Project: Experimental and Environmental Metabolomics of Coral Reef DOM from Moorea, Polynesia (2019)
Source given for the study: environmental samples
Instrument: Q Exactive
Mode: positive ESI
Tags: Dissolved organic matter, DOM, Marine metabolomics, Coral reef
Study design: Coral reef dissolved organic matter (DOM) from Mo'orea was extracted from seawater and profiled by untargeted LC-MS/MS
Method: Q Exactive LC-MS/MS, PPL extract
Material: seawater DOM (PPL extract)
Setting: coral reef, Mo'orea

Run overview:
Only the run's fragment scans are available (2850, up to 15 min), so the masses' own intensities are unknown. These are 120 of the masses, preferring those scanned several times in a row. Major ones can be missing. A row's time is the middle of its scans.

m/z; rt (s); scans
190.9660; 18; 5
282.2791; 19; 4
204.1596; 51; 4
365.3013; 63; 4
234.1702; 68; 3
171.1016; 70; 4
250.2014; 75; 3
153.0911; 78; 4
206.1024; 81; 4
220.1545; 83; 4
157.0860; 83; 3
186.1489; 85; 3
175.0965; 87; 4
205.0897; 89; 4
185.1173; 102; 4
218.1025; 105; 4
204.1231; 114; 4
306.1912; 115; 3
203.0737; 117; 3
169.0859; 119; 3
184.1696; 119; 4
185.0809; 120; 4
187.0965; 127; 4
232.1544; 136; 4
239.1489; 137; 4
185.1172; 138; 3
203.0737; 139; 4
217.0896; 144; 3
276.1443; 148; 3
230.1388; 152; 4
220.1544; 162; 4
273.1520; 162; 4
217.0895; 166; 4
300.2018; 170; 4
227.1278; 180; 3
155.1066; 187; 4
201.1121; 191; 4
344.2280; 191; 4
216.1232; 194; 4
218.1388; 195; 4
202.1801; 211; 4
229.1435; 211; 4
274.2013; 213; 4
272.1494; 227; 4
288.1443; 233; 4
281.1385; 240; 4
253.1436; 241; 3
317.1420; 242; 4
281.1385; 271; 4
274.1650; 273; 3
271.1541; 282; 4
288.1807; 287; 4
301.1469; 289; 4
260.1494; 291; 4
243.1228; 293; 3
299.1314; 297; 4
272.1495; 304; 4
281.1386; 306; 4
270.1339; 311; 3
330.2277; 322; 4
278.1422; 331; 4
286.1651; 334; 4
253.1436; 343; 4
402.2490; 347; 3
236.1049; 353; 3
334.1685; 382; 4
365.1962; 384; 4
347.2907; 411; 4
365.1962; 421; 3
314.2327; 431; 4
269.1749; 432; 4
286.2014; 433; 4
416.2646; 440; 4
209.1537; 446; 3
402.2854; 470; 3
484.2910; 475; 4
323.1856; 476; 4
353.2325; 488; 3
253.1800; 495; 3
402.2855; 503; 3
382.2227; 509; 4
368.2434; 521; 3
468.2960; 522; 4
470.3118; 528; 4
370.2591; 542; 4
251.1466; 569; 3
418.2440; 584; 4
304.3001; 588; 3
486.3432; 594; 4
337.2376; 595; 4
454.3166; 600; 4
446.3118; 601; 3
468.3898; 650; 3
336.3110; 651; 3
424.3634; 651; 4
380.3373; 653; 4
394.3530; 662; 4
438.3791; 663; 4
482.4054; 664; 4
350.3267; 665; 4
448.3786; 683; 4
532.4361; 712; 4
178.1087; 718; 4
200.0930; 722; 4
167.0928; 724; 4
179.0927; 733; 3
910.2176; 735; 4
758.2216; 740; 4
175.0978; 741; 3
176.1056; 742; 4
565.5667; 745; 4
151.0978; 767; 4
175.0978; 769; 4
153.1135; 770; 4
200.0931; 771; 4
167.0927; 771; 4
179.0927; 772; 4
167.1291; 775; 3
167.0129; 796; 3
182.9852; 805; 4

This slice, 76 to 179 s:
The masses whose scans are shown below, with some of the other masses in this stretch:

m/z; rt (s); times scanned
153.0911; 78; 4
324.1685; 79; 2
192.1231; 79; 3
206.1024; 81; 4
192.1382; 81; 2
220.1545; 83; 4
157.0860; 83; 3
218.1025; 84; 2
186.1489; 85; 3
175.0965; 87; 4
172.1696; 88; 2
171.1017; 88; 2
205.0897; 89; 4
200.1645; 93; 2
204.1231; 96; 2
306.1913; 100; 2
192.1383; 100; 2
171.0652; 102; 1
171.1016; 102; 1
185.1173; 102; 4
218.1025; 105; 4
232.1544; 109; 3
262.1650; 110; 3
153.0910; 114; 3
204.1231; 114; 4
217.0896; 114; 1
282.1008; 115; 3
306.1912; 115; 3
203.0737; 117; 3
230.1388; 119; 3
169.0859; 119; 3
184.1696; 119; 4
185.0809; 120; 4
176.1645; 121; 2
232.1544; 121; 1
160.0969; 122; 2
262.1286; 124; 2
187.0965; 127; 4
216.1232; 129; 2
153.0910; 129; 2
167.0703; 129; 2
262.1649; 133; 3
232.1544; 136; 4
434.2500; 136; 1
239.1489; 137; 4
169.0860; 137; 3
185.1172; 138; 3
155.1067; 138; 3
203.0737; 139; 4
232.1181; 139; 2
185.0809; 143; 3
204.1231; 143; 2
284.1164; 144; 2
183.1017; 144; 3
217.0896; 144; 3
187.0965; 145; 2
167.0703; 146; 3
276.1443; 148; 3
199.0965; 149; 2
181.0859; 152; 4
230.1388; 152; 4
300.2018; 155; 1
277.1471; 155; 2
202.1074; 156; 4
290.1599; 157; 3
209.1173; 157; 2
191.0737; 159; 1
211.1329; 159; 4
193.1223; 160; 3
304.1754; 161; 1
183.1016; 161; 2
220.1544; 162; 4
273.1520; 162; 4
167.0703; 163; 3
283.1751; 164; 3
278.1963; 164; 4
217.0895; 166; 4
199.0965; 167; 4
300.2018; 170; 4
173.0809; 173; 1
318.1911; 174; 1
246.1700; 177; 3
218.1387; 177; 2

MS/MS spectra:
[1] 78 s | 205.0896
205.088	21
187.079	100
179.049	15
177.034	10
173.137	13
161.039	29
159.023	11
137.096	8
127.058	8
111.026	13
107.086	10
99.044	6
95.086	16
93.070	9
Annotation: Best ion formula, uncertain: C9H17O3S+.
Fragment ions: 93.070 = C7H9+; 95.086 = C7H11+ loss of C2H6O3S; 99.044 = C5H7O2+ loss of C4H10OS; 107.086 = C8H11+; 111.026 = C6H7S+; 127.058 = C7H11S+ loss of C2H6O3; 137.096 = C9H13O+; 187.079 = C9H15O2S+ loss of H2O; 205.088 = C9H17O3S+ (precursor)

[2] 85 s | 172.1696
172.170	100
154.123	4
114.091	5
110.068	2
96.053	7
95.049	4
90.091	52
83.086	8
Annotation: Ion C10H22NO+, likely [M+H]+ of C10H21NO; structure open. A better scan would help confirm this.
Fragment ions: 83.086 = C6H11+ loss of C4H11NO; 90.091 = C4H12NO+ loss of C6H10; 114.091 = C6H12NO+ loss of C4H10; 172.170 = C10H22NO+ (precursor)

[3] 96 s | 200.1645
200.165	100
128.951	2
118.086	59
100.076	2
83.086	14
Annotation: Ion C11H22NO2+, likely [M+H]+ of C11H21NO2; structure open.
Fragment ions: 83.086 = C6H11+ loss of C5H11NO2; 100.076 = C5H10NO+ loss of C6H12O; 118.086 = C5H12NO2+ loss of C6H10; 200.165 = C11H22NO2+ (precursor)

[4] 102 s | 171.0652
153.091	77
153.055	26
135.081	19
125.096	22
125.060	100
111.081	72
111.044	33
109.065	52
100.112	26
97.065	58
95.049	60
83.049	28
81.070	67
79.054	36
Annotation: Ion formula C8H11O4+; adduct and structure open.
Fragment ions: 79.054 = C6H7+ loss of C2H4O4; 81.070 = C6H9+ loss of C2H2O4; 83.049 = C5H7O+ loss of C3H4O3; 95.049 = C6H7O+ loss of C2H4O3; 97.065 = C6H9O+ loss of C2H2O3; 109.065 = C7H9O+ loss of CH2O3; 111.044 = C6H7O2+ loss of C2H4O2; 125.060 = C7H9O2+ loss of CH2O2; 153.055 = C8H9O3+ loss of H2O

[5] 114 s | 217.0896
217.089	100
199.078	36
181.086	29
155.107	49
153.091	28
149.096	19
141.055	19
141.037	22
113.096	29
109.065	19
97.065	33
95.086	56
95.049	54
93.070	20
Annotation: Neutral losses: H2O to 199.078. Formula candidates: C10H17O3S+ 0.83. If C10H17O3S+: assigned ions: 199.078 C10H15O2S+, 181.086 C10H13O3+, 155.107 C9H15O2+, 153.091 C9H13O2+, 141.055 C7H9O3+, 141.037 C7H9OS+, 113.096 C7H13O+, 109.065 C7H9O+, 97.065 C6H9O+, 95.086 C7H11+, 95.049 C6H7O+, 93.070 C7H9+.

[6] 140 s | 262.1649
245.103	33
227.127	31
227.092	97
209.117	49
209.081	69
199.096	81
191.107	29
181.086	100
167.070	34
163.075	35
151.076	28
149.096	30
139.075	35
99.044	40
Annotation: Ion C12H24NO5+, likely [M+NH4]+ of C12H20O5; structure open. A better scan would help confirm this.
Fragment ions: 99.044 = C5H7O2+ loss of C7H17NO3; 139.075 = C8H11O2+; 151.076 = C9H11O2+; 163.075 = C10H11O2+; 167.070 = C9H11O3+; 181.086 = C10H13O3+; 191.107 = C12H15O2+; 199.096 = C10H15O4+; 209.117 = C12H17O3+ loss of 2 H2O + NH3

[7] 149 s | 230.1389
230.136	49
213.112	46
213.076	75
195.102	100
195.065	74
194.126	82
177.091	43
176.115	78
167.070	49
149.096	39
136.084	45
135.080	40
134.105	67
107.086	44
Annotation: Ion formula C11H20NO4+; adduct and structure open.
Fragment ions: 107.086 = C8H11+ loss of C3H9NO4; 167.070 = C9H11O3+; 177.091 = C11H13O2+ loss of 2 H2O + NH3; 195.102 = C11H15O3+ loss of H2O + NH3; 213.112 = C11H17O4+ loss of NH3

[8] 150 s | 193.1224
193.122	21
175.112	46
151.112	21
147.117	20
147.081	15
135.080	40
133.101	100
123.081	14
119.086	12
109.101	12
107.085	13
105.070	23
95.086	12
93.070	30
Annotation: Ion formula C12H17O2+; adduct and structure open.
Fragment ions: 93.070 = C7H9+ loss of C5H8O2; 95.086 = C7H11+ loss of C5H6O2; 105.070 = C8H9+ loss of C4H8O2; 107.085 = C8H11+ loss of C4H6O2; 109.101 = C8H13+ loss of C4H4O2; 119.086 = C9H11+ loss of C3H6O2; 147.081 = C10H11O+ loss of C2H6O; 147.117 = C11H15+ loss of CH2O2; 151.112 = C10H15O+ loss of C2H2O; 175.112 = C12H15O+ loss of H2O; 193.122 = C12H17O2+ (precursor)

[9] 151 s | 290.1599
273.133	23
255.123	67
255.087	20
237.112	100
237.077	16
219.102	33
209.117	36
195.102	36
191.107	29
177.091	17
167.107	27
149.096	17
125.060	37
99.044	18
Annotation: Ion C13H24NO6+, likely [M+NH4]+ of C13H20O6; structure open.
Fragment ions: 99.044 = C5H7O2+ loss of C8H17NO4; 125.060 = C7H9O2+ loss of C6H15NO4; 177.091 = C11H13O2+; 191.107 = C12H15O2+; 195.102 = C11H15O3+; 209.117 = C12H17O3+; 219.102 = C13H15O3+; 237.112 = C13H17O4+ loss of 2 H2O + NH3; 255.123 = C13H19O5+ loss of H2O + NH3; 273.133 = C13H21O6+ loss of NH3

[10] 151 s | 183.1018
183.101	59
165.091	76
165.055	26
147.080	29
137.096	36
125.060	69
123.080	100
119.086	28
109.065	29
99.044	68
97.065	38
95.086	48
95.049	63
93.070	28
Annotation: Ion formula C10H15O3+; adduct and structure open.
Fragment ions: 93.070 = C7H9+ loss of C3H6O3; 95.049 = C6H7O+ loss of C4H8O2; 95.086 = C7H11+ loss of C3H4O3; 97.065 = C6H9O+ loss of C4H6O2; 99.044 = C5H7O2+ loss of C5H8O; 109.065 = C7H9O+ loss of C3H6O2; 119.086 = C9H11+ loss of CH2O2 + H2O; 125.060 = C7H9O2+ loss of C3H6O; 137.096 = C9H13O+ loss of CH2O2; 147.080 = C10H11O+ loss of 2 H2O; 183.101 = C10H15O3+ (precursor)

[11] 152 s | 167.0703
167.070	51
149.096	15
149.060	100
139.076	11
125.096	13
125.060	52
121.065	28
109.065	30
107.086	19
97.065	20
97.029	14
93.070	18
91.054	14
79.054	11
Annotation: Ion formula C9H11O3+; adduct and structure open.
Fragment ions: 79.054 = C6H7+ loss of C3H4O3; 91.054 = C7H7+ loss of C2H4O3; 93.070 = C7H9+ loss of C2H2O3; 97.029 = C5H5O2+ loss of C4H6O; 97.065 = C6H9O+ loss of C3H2O2; 109.065 = C7H9O+ loss of C2H2O2; 121.065 = C8H9O+ loss of CH2O2; 125.060 = C7H9O2+ loss of C2H2O; 139.076 = C8H11O2+ loss of CO; 149.060 = C9H9O2+ loss of H2O; 167.070 = C9H11O3+ (precursor)

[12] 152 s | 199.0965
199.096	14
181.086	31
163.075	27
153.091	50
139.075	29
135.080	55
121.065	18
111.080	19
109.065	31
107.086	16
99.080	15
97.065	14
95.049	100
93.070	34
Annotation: Ion formula C10H15O4+; adduct and structure open.
Fragment ions: 93.070 = C7H9+ loss of C3H6O4; 95.049 = C6H7O+ loss of C4H8O3; 97.065 = C6H9O+ loss of C4H6O3; 99.080 = C6H11O+ loss of C4H4O3; 107.086 = C8H11+ loss of C2H4O4; 109.065 = C7H9O+ loss of C3H6O3; 111.080 = C7H11O+ loss of C3H4O3; 121.065 = C8H9O+ loss of C2H6O3; 139.075 = C8H11O2+ loss of C2H4O2; 153.091 = C9H13O2+ loss of CH2O2; 163.075 = C10H11O2+ loss of 2 H2O; 181.086 = C10H13O3+ loss of H2O; 199.096 = C10H15O4+ (precursor)

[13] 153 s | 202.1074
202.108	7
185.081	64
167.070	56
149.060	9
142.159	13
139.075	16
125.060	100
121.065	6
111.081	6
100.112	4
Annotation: Ion C9H16NO4+, likely [M+NH4]+ of C9H12O4; structure open.
Possible structures for C9H12O4 [M+NH4]+ (probability): 0.04 CC1(C2CCC(=O)O2)CCC(=O)O1 (in silico); 0.04 Buergerinin G, CC12CC3OC(=O)CC3(CCO1)O2; 0.03 3-(3-acetyl-2-oxooxolan-3-yl)propanal, CC(=O)C1(CCC=O)CCOC1=O; 0.89 other
Fragment ions: 111.081 = C7H11O+ loss of C2H5NO3; 121.065 = C8H9O+; 125.060 = C7H9O2+ loss of C2H7NO2; 139.075 = C8H11O2+ loss of CH5NO2; 149.060 = C9H9O2+ loss of 2 H2O + NH3; 167.070 = C9H11O3+ loss of H2O + NH3; 185.081 = C9H13O4+ loss of NH3; 202.108 = C9H16NO4+ (precursor)

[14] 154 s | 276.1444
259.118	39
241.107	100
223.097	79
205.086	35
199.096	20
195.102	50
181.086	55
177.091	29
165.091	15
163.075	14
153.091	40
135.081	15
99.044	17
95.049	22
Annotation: Ion formula C12H22NO6+; adduct and structure open.
Fragment ions: 95.049 = C6H7O+ loss of C6H15NO5; 99.044 = C5H7O2+ loss of C7H15NO4; 153.091 = C9H13O2+ loss of C3H9NO4; 163.075 = C10H11O2+; 177.091 = C11H13O2+; 181.086 = C10H13O3+; 195.102 = C11H15O3+; 199.096 = C10H15O4+ loss of C2H7NO2; 205.086 = C12H13O3+; 223.097 = C12H15O4+ loss of 2 H2O + NH3; 241.107 = C12H17O5+ loss of H2O + NH3; 259.118 = C12H19O6+ loss of NH3

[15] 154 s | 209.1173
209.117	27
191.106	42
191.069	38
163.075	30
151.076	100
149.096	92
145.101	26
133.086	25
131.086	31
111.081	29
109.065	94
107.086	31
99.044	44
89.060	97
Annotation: Ion formula C12H17O3+; adduct and structure open.
Fragment ions: 99.044 = C5H7O2+ loss of C7H10O; 107.086 = C8H11+ loss of C4H6O3; 109.065 = C7H9O+ loss of C5H8O2; 111.081 = C7H11O+ loss of C5H6O2; 131.086 = C10H11+ loss of C2H6O3; 151.076 = C9H11O2+ loss of C3H6O; 163.075 = C10H11O2+ loss of C2H6O; 209.117 = C12H17O3+ (precursor)

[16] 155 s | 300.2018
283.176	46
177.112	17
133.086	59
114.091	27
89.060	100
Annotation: Ion formula C12H30NO7+; adduct and structure open. Likely class: Organooxygen compounds.
Fragment ions: 89.060 = C4H9O2+; 283.176 = C12H27O7+ loss of NH3

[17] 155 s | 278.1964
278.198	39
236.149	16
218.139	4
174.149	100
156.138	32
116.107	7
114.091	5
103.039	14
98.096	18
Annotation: Ion formula C13H28NO5+; adduct and structure open. Likely class: Carboxylic acids and derivatives.
Fragment ions: 98.096 = C6H12N+ loss of C7H16O5; 103.039 = C4H7O3+ loss of C9H21NO2; 114.091 = C6H12NO+ loss of C7H16O4; 116.107 = C6H14NO+ loss of C7H14O4; 156.138 = C9H18NO+ loss of C4H10O4; 174.149 = C9H20NO2+ loss of C4H8O3; 218.139 = C10H20NO4+ loss of C3H8O; 236.149 = C10H22NO5+ loss of C3H6; 278.198 = C13H28NO5+ (precursor)

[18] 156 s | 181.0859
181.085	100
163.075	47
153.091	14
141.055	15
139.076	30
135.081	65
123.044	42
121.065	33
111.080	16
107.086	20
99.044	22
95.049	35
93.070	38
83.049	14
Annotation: Ion formula C10H13O3+; adduct and structure open.
Fragment ions: 83.049 = C5H7O+ loss of C5H6O2; 93.070 = C7H9+ loss of C3H4O3; 95.049 = C6H7O+ loss of C4H6O2; 99.044 = C5H7O2+ loss of C5H6O; 107.086 = C8H11+ loss of C2H2O3; 111.080 = C7H11O+ loss of C3H2O2; 121.065 = C8H9O+ loss of C2H4O2; 123.044 = C7H7O2+ loss of C3H6O; 139.076 = C8H11O2+ loss of C2H2O; 141.055 = C7H9O3+ loss of C3H4; 153.091 = C9H13O2+ loss of CO; 163.075 = C10H11O2+ loss of H2O; 181.085 = C10H13O3+ (precursor)

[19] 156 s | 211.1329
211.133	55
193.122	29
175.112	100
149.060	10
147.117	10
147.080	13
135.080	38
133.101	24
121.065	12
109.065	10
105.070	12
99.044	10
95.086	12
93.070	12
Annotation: Ion formula C12H19O3+; adduct and structure open.
Fragment ions: 93.070 = C7H9+ loss of C5H10O3; 95.086 = C7H11+ loss of C5H8O3; 99.044 = C5H7O2+ loss of C7H12O; 105.070 = C8H9+ loss of C4H10O3; 109.065 = C7H9O+ loss of C5H10O2; 121.065 = C8H9O+ loss of C4H10O2; 147.080 = C10H11O+; 147.117 = C11H15+ loss of CH2O2 + H2O; 149.060 = C9H9O2+; 175.112 = C12H15O+ loss of 2 H2O; 193.122 = C12H17O2+ loss of H2O; 211.133 = C12H19O3+ (precursor)

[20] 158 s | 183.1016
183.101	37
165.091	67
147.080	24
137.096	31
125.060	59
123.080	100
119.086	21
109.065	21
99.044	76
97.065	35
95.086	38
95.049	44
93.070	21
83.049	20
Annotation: Ion formula C10H15O3+; adduct and structure open.
Fragment ions: 83.049 = C5H7O+ loss of C5H8O2; 93.070 = C7H9+ loss of C3H6O3; 95.049 = C6H7O+ loss of C4H8O2; 95.086 = C7H11+ loss of C3H4O3; 97.065 = C6H9O+ loss of C4H6O2; 99.044 = C5H7O2+ loss of C5H8O; 109.065 = C7H9O+ loss of C3H6O2; 119.086 = C9H11+ loss of CH2O2 + H2O; 125.060 = C7H9O2+ loss of C3H6O; 137.096 = C9H13O+ loss of CH2O2; 147.080 = C10H11O+ loss of 2 H2O; 183.101 = C10H15O3+ (precursor)

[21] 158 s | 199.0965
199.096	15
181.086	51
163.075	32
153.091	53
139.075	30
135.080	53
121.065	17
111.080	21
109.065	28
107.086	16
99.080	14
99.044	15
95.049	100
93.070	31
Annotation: Ion formula C10H15O4+; adduct and structure open.
Fragment ions: 93.070 = C7H9+ loss of C3H6O4; 95.049 = C6H7O+ loss of C4H8O3; 99.044 = C5H7O2+ loss of C5H8O2; 99.080 = C6H11O+ loss of C4H4O3; 107.086 = C8H11+ loss of C2H4O4; 109.065 = C7H9O+ loss of C3H6O3; 111.080 = C7H11O+ loss of C3H4O3; 121.065 = C8H9O+ loss of C2H6O3; 139.075 = C8H11O2+ loss of C2H4O2; 153.091 = C9H13O2+ loss of CH2O2; 163.075 = C10H11O2+ loss of 2 H2O; 181.086 = C10H13O3+ loss of H2O; 199.096 = C10H15O4+ (precursor)

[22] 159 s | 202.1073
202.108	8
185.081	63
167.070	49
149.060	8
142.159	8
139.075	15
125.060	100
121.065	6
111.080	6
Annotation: Ion C9H16NO4+, likely [M+NH4]+ of C9H12O4; structure open.
Possible structures for C9H12O4 [M+NH4]+ (probability): 0.04 CC1(C2CCC(=O)O2)CCC(=O)O1 (in silico); 0.04 Buergerinin G, CC12CC3OC(=O)CC3(CCO1)O2; 0.03 3-(3-acetyl-2-oxooxolan-3-yl)propanal, CC(=O)C1(CCC=O)CCOC1=O; 0.89 other
Fragment ions: 111.080 = C7H11O+ loss of C2H5NO3; 121.065 = C8H9O+; 125.060 = C7H9O2+ loss of C2H7NO2; 139.075 = C8H11O2+ loss of CH5NO2; 149.060 = C9H9O2+ loss of 2 H2O + NH3; 167.070 = C9H11O3+ loss of H2O + NH3; 185.081 = C9H13O4+ loss of NH3; 202.108 = C9H16NO4+ (precursor)

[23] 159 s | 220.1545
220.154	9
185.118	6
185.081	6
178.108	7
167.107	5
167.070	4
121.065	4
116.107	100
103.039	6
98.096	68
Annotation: Ion formula C10H22NO4+; adduct and structure open.
Fragment ions: 98.096 = C6H12N+ loss of C4H10O4; 103.039 = C4H7O3+ loss of C6H15NO; 116.107 = C6H14NO+ loss of C4H8O3; 121.065 = C8H9O+; 178.108 = C7H16NO4+ loss of C3H6; 185.118 = C10H17O3+ loss of H2O + NH3; 220.154 = C10H22NO4+ (precursor)

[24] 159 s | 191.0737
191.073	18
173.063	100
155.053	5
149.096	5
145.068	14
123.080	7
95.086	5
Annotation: Ion C8H15O3S+, likely [M+H]+ of C8H14O3S; structure open.
Fragment ions: 95.086 = C7H11+ loss of CH4O3S; 145.068 = C7H13OS+ loss of CH2O2; 155.053 = C8H11OS+ loss of 2 H2O; 173.063 = C8H13O2S+ loss of H2O; 191.073 = C8H15O3S+ (precursor)

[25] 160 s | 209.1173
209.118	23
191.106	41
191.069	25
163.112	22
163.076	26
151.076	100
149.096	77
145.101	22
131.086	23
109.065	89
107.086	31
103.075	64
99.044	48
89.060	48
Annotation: Ion formula C12H17O3+; adduct and structure open.
Fragment ions: 99.044 = C5H7O2+ loss of C7H10O; 103.075 = C5H11O2+ loss of C7H6O; 107.086 = C8H11+ loss of C4H6O3; 109.065 = C7H9O+ loss of C5H8O2; 131.086 = C10H11+ loss of C2H6O3; 151.076 = C9H11O2+ loss of C3H6O; 163.076 = C10H11O2+ loss of C2H6O; 163.112 = C11H15O+ loss of CH2O2; 191.106 = C12H15O2+ loss of H2O; 209.118 = C12H17O3+ (precursor)

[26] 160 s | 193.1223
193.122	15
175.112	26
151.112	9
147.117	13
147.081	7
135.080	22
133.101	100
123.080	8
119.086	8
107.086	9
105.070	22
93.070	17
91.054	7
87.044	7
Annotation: Ion formula C12H17O2+; adduct and structure open.
Fragment ions: 87.044 = C4H7O2+ loss of C8H10; 91.054 = C7H7+ loss of C5H10O2; 93.070 = C7H9+ loss of C5H8O2; 105.070 = C8H9+ loss of C4H8O2; 107.086 = C8H11+ loss of C4H6O2; 119.086 = C9H11+ loss of C3H6O2; 147.081 = C10H11O+ loss of C2H6O; 147.117 = C11H15+ loss of CH2O2; 151.112 = C10H15O+ loss of C2H2O; 175.112 = C12H15O+ loss of H2O; 193.122 = C12H17O2+ (precursor)

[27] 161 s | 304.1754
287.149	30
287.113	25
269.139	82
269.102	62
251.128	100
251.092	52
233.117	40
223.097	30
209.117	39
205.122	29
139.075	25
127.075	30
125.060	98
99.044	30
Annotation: Ion C14H26NO6+, likely [M+NH4]+ of C14H22O6; structure open.
Fragment ions: 99.044 = C5H7O2+; 125.060 = C7H9O2+ loss of C7H17NO4; 127.075 = C7H11O2+ loss of C7H15NO4; 139.075 = C8H11O2+ loss of C6H15NO4; 205.122 = C13H17O2+; 209.117 = C12H17O3+; 223.097 = C12H15O4+; 233.117 = C14H17O3+; 251.128 = C14H19O4+ loss of 2 H2O + NH3; 269.139 = C14H21O5+ loss of H2O + NH3; 287.149 = C14H23O6+ loss of NH3

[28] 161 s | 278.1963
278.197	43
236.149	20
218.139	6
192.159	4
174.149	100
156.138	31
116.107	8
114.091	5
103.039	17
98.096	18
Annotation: Ion formula C13H28NO5+; adduct and structure open. Likely class: Carboxylic acids and derivatives.
Fragment ions: 98.096 = C6H12N+ loss of C7H16O5; 103.039 = C4H7O3+ loss of C9H21NO2; 114.091 = C6H12NO+ loss of C7H16O4; 116.107 = C6H14NO+ loss of C7H14O4; 156.138 = C9H18NO+ loss of C4H10O4; 174.149 = C9H20NO2+ loss of C4H8O3; 192.159 = C9H22NO3+ loss of C4H6O2; 218.139 = C10H20NO4+ loss of C3H8O; 236.149 = C10H22NO5+ loss of C3H6; 278.197 = C13H28NO5+ (precursor)

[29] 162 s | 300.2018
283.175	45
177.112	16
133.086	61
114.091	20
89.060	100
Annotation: Hexaethylene glycol, OCCOCCOCCOCCOCCOCCO; C12H26O7, [M+NH4]+. No standard was run. Likely class: Organooxygen compounds.
Possible structures for C12H26O7 [M+NH4]+ (probability): 0.94 Hexaethylene glycol, OCCOCCOCCOCCOCCOCCO; 0.06 other
Fragment ions: 89.060 = C4H9O2+ from *CCOCCO; 283.175 = C12H27O7+ loss of NH3

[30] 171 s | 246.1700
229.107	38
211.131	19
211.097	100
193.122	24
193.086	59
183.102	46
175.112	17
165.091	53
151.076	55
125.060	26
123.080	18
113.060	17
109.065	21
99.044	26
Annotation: Ion C12H24NO4+, likely [M+NH4]+ of C12H20O4; structure open.
Fragment ions: 99.044 = C5H7O2+ loss of C7H17NO2; 109.065 = C7H9O+; 113.060 = C6H9O2+ loss of C6H15NO2; 125.060 = C7H9O2+; 151.076 = C9H11O2+; 175.112 = C12H15O+; 183.102 = C10H15O3+; 193.122 = C12H17O2+ loss of 2 H2O + NH3

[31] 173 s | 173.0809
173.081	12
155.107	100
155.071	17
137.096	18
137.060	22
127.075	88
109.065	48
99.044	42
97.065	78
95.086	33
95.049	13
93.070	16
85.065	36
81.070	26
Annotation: Ion formula C8H13O4+; adduct and structure open.
Fragment ions: 81.070 = C6H9+ loss of C2H4O4; 85.065 = C5H9O+ loss of C3H4O3; 93.070 = C7H9+ loss of CH4O4; 95.049 = C6H7O+ loss of C2H6O3; 95.086 = C7H11+ loss of CH2O4; 97.065 = C6H9O+ loss of C2H4O3; 99.044 = C5H7O2+ loss of C3H6O2; 109.065 = C7H9O+ loss of CH2O2 + H2O; 127.075 = C7H11O2+ loss of CH2O2; 137.060 = C8H9O2+ loss of 2 H2O; 155.071 = C8H11O3+ loss of H2O; 173.081 = C8H13O4+ (precursor)

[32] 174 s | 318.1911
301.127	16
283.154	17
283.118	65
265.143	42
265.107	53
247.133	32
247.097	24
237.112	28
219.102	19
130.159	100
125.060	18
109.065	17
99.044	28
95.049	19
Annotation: Best ion formula, uncertain: C15H28NO6+.
Fragment ions: 95.049 = C6H7O+; 99.044 = C5H7O2+; 109.065 = C7H9O+; 125.060 = C7H9O2+ loss of C8H19NO4; 219.102 = C13H15O3+; 237.112 = C13H17O4+; 247.133 = C15H19O3+; 265.143 = C15H21O4+ loss of 2 H2O + NH3; 283.154 = C15H23O5+ loss of H2O + NH3

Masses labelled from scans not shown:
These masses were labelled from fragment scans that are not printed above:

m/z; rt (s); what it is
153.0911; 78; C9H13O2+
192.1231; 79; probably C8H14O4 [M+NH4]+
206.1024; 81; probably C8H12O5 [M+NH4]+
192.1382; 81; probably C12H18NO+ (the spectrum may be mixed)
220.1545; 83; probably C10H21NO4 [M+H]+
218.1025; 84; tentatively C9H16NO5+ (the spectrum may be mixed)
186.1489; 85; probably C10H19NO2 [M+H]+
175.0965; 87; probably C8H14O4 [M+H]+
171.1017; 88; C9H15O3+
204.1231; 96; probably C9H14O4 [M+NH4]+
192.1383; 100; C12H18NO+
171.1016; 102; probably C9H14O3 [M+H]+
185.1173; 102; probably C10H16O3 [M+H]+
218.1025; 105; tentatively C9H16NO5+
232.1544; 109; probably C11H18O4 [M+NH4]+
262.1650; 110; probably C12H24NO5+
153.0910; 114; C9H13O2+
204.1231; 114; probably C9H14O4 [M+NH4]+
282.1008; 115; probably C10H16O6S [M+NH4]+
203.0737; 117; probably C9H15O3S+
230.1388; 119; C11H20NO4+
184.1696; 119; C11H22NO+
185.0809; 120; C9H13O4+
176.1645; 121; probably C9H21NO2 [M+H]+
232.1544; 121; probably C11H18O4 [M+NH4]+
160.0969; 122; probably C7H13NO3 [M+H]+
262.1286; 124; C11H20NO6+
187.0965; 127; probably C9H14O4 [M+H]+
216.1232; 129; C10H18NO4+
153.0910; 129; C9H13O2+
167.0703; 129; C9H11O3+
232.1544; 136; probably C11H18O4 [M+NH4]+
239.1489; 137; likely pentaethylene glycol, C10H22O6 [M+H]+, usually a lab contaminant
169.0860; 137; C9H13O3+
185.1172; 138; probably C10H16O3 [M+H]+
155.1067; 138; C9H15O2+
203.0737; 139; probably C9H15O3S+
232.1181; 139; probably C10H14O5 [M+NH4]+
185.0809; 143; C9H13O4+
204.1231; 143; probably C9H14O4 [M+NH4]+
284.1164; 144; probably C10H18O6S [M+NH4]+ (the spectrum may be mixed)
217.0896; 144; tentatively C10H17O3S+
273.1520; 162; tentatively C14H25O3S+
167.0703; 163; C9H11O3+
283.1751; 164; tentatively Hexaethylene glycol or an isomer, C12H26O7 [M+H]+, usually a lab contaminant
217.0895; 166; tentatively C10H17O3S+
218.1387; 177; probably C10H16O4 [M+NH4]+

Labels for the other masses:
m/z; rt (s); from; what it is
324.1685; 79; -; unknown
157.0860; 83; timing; probably [M+H-H2O]+ of the molecule that gives 175.0965 (C8H14O4)
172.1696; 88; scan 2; probably C10H21NO [M+H]+
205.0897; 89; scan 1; tentatively C9H17O3S+
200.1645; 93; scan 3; probably C11H21NO2 [M+H]+
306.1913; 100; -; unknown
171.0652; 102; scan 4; C8H11O4+
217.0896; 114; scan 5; unknown
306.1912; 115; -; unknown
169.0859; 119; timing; probably [M+H-H2O]+ of the molecule that gives 204.1231 (C9H14O4)
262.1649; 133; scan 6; probably C12H20O5 [M+NH4]+
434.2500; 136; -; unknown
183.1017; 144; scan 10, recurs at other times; C10H15O3+ (perhaps background, or a peak's tail)
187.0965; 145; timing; probably [M+H]+ of the molecule that gives 204.1231 (C9H14O4)
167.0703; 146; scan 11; C9H11O3+
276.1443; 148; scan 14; C12H22NO6+
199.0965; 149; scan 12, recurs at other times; C10H15O4+ (perhaps background, or a peak's tail)
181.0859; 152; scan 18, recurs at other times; C10H13O3+ (perhaps background, or a peak's tail)
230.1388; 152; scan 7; C11H20NO4+
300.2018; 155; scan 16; C12H30NO7+, in a PEG-type series, so probably a contaminant
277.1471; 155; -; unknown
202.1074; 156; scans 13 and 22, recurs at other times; probably C9H12O4 [M+NH4]+ (perhaps background, or a peak's tail)
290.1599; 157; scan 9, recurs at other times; probably C13H20O6 [M+NH4]+ (perhaps background, or a peak's tail)
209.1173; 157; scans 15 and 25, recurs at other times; C12H17O3+ (perhaps background, or a peak's tail)
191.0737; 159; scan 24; probably C8H14O3S [M+H]+
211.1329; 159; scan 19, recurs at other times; C12H19O3+ (perhaps background, or a peak's tail)
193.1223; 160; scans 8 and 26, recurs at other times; C12H17O2+ (perhaps background, or a peak's tail)
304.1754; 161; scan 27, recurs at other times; probably C14H22O6 [M+NH4]+ (perhaps background, or a peak's tail)
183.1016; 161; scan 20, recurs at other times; C10H15O3+ (perhaps background, or a peak's tail)
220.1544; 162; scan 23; C10H22NO4+
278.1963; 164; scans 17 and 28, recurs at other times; C13H28NO5+ (perhaps background, or a peak's tail)
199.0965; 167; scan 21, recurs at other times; C10H15O4+ (perhaps background, or a peak's tail)
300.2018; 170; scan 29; Hexaethylene glycol, C12H26O7 [M+NH4]+, usually a lab contaminant
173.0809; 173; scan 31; C8H13O4+
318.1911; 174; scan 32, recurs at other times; tentatively C15H28NO6+ (perhaps background, or a peak's tail)
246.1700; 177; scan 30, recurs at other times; probably C12H20O4 [M+NH4]+ (perhaps background, or a peak's tail)

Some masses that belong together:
- At 87 s, 2 masses probably come from one molecule, C8H14O4: 175.0965 [M+H]+ and 157.0860 [M+H-H2O]+.
- At 114 s, 2 masses probably come from one molecule, C9H14O4: 204.1231 [M+NH4]+ and 169.0859 [M+H-H2O]+.
- At 143 s, 2 masses probably come from one molecule, C9H14O4: 204.1231 [M+NH4]+ and 187.0965 [M+H]+.